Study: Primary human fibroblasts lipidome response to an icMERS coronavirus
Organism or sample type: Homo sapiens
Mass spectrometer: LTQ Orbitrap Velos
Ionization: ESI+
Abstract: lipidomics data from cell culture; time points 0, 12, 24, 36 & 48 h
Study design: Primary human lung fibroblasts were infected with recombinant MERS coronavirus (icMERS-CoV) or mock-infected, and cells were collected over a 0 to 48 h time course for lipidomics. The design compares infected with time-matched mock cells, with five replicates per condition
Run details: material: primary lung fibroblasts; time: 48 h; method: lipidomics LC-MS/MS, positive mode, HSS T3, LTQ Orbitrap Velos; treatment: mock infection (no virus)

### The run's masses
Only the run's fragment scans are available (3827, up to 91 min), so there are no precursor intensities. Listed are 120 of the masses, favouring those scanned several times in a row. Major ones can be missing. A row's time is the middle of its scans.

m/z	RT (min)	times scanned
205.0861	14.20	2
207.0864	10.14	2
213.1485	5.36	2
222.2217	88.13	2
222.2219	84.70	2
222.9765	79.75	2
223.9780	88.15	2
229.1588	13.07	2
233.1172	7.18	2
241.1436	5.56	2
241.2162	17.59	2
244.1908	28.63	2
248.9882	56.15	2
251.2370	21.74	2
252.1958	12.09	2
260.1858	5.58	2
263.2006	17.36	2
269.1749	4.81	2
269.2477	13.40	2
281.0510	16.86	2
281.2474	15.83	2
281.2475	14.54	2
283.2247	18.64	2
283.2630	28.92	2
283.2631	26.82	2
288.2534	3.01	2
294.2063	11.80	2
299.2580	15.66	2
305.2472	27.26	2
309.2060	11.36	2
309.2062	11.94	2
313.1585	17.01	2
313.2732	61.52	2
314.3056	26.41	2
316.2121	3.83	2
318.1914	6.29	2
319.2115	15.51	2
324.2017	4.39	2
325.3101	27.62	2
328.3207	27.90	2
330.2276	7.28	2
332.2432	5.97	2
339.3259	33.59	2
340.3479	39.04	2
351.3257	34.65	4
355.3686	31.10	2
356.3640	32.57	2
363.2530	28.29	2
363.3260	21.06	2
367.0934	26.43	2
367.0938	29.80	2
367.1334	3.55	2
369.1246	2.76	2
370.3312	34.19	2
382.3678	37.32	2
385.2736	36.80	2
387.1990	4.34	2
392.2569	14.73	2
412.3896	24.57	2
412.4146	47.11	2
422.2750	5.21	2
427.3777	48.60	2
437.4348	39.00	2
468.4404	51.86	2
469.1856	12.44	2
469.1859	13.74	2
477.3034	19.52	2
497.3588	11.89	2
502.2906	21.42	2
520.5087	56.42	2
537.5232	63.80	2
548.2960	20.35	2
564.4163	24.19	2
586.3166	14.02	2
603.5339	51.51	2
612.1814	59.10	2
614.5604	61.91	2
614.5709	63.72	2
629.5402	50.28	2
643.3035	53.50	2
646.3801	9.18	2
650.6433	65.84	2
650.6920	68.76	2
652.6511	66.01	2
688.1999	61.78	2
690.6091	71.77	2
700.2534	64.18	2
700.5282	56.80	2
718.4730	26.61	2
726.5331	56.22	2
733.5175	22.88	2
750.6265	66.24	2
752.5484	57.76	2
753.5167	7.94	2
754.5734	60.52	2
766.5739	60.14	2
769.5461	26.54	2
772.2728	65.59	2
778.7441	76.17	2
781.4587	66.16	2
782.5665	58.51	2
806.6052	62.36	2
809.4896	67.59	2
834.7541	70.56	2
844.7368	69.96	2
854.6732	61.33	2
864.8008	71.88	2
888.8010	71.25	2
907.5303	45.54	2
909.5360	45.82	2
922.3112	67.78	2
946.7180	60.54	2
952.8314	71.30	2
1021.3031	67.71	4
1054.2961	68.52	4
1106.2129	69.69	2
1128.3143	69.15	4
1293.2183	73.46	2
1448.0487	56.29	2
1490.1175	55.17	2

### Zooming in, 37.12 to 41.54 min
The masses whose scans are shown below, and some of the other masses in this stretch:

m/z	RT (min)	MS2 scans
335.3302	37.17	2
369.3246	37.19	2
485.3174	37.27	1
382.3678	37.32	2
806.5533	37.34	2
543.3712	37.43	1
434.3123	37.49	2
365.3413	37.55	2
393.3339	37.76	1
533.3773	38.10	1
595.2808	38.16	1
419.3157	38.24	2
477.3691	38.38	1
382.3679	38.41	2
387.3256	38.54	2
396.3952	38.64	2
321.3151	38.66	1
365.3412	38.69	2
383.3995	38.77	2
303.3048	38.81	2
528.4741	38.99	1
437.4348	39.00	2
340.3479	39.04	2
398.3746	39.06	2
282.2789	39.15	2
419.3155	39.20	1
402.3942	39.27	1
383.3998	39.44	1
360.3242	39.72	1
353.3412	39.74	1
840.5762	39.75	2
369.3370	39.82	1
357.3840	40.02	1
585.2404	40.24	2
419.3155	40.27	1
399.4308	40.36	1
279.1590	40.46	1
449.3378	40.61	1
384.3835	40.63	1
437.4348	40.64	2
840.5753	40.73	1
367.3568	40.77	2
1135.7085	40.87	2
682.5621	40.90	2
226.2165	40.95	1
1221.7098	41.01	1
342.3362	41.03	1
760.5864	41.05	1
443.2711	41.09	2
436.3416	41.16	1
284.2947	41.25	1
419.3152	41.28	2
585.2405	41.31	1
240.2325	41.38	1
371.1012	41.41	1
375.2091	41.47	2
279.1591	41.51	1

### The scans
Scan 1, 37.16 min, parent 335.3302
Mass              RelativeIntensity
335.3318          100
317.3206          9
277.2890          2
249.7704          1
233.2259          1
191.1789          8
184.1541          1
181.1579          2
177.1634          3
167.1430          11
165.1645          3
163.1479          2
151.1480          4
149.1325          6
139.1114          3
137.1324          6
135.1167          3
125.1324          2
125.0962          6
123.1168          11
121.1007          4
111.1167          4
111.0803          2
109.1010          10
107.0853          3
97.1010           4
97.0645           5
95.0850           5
Ion formula C23H43O+; adduct and structure open.
Annotated peaks:
  95.0850: C7H11+
  97.0645: C6H9O+
  97.1010: C7H13+
  107.0853: C8H11+
  109.1010: C8H13+
  111.0803: C7H11O+
  111.1167: C8H15+
  121.1007: C9H13+
  123.1168: C9H15+
  125.0962: C8H13O+
  125.1324: C9H17+
  135.1167: C10H15+
  137.1324: C10H17+
  139.1114: C9H15O+
  149.1325: C11H17+
  151.1480: C11H19+
  163.1479: C12H19+
  165.1645: C12H21+
  167.1430: C11H19O+
  177.1634: C13H21+
  181.1579: C12H21O+
  191.1789: C14H23+
  233.2259: C17H29+
  277.2890: C20H37+
  317.3206: C23H41+
  335.3318: C23H43O+ precursor

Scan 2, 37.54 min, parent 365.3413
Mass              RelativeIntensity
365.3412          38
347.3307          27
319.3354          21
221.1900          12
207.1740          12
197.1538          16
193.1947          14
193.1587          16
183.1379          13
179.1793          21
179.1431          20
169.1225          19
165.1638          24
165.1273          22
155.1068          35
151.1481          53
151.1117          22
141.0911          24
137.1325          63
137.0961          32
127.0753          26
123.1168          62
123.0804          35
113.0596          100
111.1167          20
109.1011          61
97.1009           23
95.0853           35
Ion formula C24H45O2+; adduct and structure open.
Annotated peaks:
  95.0853: C7H11+
  97.1009: C7H13+
  109.1011: C8H13+
  111.1167: C8H15+
  113.0596: C6H9O2+
  123.0804: C8H11O+
  123.1168: C9H15+
  127.0753: C7H11O2+
  137.0961: C9H13O+
  137.1325: C10H17+
  141.0911: C8H13O2+
  151.1117: C10H15O+
  151.1481: C11H19+
  155.1068: C9H15O2+
  165.1273: C11H17O+
  165.1638: C12H21+
  169.1225: C10H17O2+
  179.1431: C12H19O+
  179.1793: C13H23+
  183.1379: C11H19O2+
  193.1587: C13H21O+
  193.1947: C14H25+
  197.1538: C12H21O2+
  207.1740: C14H23O+
  221.1900: C15H25O+
  319.3354: C23H43+
  347.3307: C24H43O+
  365.3412: C24H45O2+ precursor

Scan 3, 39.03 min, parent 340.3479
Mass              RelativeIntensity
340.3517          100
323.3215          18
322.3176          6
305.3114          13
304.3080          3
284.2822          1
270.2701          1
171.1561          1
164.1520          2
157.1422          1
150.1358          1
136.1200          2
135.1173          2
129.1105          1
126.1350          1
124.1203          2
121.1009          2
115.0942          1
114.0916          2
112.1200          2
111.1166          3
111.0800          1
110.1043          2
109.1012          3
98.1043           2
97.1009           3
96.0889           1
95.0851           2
Precursor loses NH3 to 323.3215, H2O + NH3 to 305.3114. Fragments with one fitting formula: 135.1173 C10H15+, 121.1009 C9H13+, 114.0916 C6H12NO+, 111.1166 C8H15+, 109.1012 C8H13+, 97.1009 C7H13+, 95.0851 C7H11+. No confident formula. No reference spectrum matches.

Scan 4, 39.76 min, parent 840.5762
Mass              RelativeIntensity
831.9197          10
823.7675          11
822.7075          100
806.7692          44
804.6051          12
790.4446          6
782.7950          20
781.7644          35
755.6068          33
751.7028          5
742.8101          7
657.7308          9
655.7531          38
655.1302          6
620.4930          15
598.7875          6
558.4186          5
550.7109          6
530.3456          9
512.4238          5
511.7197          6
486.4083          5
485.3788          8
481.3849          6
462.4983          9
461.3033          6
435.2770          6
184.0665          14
Best ion formula, uncertain: C46H83NO10P+. This scan alone may not settle the call. Much of the strong signal is not assigned to this ion.

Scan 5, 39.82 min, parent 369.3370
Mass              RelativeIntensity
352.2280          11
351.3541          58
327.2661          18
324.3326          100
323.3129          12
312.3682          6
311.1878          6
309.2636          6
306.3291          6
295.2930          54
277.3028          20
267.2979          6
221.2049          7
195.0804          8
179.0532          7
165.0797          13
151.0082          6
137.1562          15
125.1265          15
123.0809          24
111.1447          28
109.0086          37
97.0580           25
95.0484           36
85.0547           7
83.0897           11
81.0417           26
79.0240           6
Best ion formula, uncertain: C23H45O3+. This scan alone may not settle the call.

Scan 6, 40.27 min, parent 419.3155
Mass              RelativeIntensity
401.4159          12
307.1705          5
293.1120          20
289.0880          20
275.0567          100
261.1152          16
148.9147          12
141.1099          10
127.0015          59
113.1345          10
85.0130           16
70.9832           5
Ion formula C26H43O4+; adduct and structure open. This scan alone may not settle the call. Much of the strong signal is not assigned to this ion.

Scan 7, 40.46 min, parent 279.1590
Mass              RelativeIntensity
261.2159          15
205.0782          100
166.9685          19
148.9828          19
Ion formula C16H23O4+; adduct and structure open. This scan alone may not settle the call. Much of the strong signal is not assigned to this ion.

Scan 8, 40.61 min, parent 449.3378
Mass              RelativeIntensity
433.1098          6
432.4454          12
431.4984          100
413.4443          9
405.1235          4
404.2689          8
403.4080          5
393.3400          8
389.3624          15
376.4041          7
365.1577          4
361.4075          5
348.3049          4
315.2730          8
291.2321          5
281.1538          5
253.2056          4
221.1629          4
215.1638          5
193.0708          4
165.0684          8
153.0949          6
Best ion formula, uncertain: C26H45N2O4+. This scan alone may not settle the call. Much of the strong signal is not assigned to this ion.

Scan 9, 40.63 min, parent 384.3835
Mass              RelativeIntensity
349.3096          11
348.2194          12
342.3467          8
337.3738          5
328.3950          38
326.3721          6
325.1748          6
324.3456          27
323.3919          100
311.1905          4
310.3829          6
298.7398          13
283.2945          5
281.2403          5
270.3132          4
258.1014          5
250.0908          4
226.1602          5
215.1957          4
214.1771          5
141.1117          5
Best ion formula, uncertain: C24H50NO2+. Much of the strong signal is not assigned to this ion.

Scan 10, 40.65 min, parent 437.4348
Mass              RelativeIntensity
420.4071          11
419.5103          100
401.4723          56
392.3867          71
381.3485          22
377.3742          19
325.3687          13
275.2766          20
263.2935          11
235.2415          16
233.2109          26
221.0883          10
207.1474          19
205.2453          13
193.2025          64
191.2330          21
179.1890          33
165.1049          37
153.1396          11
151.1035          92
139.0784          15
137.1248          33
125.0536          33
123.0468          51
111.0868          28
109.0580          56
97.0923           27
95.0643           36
Ion formula C29H57O2+; adduct and structure open. This scan alone may not settle the call. Much of the strong signal is not assigned to this ion.

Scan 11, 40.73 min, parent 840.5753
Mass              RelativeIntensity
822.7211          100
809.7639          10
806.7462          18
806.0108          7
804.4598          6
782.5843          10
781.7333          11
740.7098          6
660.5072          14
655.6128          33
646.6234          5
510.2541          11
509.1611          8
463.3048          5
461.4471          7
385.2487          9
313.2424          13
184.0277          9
Best ion formula, uncertain: C46H83NO10P+. Much of the strong signal is not assigned to this ion.

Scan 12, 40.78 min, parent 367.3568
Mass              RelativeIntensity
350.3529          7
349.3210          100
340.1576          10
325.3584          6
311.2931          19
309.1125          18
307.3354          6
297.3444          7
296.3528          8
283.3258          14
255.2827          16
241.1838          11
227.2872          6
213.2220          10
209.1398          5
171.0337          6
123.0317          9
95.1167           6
Best ion formula, uncertain: C24H47O2+. Much of the strong signal is not assigned to this ion.

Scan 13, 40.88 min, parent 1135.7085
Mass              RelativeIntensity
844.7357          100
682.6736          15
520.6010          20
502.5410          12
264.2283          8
Best ion formula, uncertain: C57H103N2O20+. This scan alone may not settle the call.

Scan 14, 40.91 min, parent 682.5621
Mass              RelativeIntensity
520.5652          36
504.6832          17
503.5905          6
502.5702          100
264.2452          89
Likely inorganic or metal-containing ion.

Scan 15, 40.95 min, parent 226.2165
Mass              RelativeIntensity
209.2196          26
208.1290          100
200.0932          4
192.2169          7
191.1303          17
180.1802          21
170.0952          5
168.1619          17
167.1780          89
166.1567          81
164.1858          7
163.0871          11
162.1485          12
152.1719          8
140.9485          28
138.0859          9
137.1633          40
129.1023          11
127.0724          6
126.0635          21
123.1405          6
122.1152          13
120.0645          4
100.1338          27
No confident formula. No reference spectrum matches.

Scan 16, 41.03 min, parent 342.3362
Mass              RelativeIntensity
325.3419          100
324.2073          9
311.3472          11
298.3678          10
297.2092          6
Best ion formula, uncertain: C21H44NO2+. Much of the strong signal is not assigned to this ion.

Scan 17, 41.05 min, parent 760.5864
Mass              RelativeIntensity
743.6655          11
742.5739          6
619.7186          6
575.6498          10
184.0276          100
Best ion formula, uncertain: C42H83NO8P+. Class: Glycerophospholipids.
Annotated peaks:
  184.0276: C8H9O3P+•
  575.6498: C41H83+
  742.5739: C42H81NO7P+

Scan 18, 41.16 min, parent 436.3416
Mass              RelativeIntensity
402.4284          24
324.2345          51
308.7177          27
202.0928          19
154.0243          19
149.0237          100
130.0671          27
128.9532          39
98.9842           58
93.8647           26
Best ion formula, uncertain: C26H46NO4+.

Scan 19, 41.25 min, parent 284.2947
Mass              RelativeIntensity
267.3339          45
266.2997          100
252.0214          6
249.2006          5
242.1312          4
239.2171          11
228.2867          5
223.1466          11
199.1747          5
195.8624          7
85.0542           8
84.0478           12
Ion formula C18H38NO+; adduct and structure open.

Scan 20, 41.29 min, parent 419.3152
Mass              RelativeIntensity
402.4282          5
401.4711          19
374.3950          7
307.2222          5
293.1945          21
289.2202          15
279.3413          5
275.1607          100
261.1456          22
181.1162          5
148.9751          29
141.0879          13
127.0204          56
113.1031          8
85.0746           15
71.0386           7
Ion formula C26H43O4+; adduct and structure open. This scan alone may not settle the call. Much of the strong signal is not assigned to this ion.

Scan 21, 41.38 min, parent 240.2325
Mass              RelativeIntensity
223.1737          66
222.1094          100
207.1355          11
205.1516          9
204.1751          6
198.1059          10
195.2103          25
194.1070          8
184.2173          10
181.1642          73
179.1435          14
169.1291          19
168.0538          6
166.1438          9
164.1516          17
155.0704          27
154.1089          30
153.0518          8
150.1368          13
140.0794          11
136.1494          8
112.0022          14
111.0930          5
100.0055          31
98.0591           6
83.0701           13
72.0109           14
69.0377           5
Precursor loses CH3NO to 195.2103. No confident formula. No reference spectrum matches.

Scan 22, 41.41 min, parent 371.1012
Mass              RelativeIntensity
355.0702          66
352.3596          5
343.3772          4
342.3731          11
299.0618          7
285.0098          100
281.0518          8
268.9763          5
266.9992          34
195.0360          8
Likely siloxane background ion. This scan alone may not settle the call.

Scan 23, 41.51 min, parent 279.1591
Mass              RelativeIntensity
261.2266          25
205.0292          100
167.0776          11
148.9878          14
Ion formula C16H23O4+; adduct and structure open. This scan alone may not settle the call. Much of the strong signal is not assigned to this ion.

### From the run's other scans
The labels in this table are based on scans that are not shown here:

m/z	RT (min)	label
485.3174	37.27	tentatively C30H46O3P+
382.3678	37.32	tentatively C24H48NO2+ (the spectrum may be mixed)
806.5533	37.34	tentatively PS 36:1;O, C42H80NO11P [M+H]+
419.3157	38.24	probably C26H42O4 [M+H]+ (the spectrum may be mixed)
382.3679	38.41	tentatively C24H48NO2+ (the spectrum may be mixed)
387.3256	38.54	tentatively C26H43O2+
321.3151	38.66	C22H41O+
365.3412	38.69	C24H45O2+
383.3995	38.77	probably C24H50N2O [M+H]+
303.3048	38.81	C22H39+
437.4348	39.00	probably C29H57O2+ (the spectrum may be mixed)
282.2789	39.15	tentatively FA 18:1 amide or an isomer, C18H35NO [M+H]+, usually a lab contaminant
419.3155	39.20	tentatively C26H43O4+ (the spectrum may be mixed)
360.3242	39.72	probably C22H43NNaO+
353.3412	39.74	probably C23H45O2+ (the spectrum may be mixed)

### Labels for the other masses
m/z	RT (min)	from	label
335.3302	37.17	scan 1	C23H43O+
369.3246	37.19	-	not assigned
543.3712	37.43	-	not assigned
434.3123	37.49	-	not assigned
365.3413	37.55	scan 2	C24H45O2+
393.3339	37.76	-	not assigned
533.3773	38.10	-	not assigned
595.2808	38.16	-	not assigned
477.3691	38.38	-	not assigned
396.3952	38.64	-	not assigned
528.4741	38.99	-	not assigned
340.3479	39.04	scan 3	not assigned
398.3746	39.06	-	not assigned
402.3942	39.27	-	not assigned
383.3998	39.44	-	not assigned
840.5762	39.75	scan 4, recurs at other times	tentatively C46H83NO10P+ (the spectrum may be mixed) (perhaps background, or a peak's tail)
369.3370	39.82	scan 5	tentatively C23H45O3+
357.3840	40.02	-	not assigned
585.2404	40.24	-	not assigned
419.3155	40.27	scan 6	probably C26H43O4+ (the spectrum may be mixed)
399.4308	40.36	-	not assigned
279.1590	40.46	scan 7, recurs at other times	probably C16H23O4+ (the spectrum may be mixed) (perhaps background, or a peak's tail)
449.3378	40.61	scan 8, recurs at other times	tentatively C26H45N2O4+ (the spectrum may be mixed) (perhaps background, or a peak's tail)
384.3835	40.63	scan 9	tentatively C24H50NO2+ (the spectrum may be mixed)
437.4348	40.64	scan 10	probably C29H57O2+ (the spectrum may be mixed)
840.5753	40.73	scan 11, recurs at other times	tentatively C46H83NO10P+ (the spectrum may be mixed) (perhaps background, or a peak's tail)
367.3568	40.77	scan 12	tentatively C24H47O2+ (the spectrum may be mixed)
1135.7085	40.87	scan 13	tentatively C57H103N2O20+
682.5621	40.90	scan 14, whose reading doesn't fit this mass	not assigned
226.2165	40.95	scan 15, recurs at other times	not assigned (perhaps background, or a peak's tail)
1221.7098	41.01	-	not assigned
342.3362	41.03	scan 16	tentatively C21H44NO2+ (the spectrum may be mixed)
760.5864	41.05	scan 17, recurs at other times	tentatively C42H83NO8P+ (perhaps background, or a peak's tail)
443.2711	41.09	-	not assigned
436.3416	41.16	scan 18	tentatively C26H46NO4+
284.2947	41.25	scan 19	probably C18H38NO+
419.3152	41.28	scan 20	probably C26H43O4+ (the spectrum may be mixed)
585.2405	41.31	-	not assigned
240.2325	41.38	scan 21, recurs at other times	not assigned (perhaps background, or a peak's tail)
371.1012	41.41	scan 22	probably a siloxane background ion
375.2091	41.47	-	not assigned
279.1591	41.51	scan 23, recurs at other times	probably C16H23O4+ (the spectrum may be mixed) (perhaps background, or a peak's tail)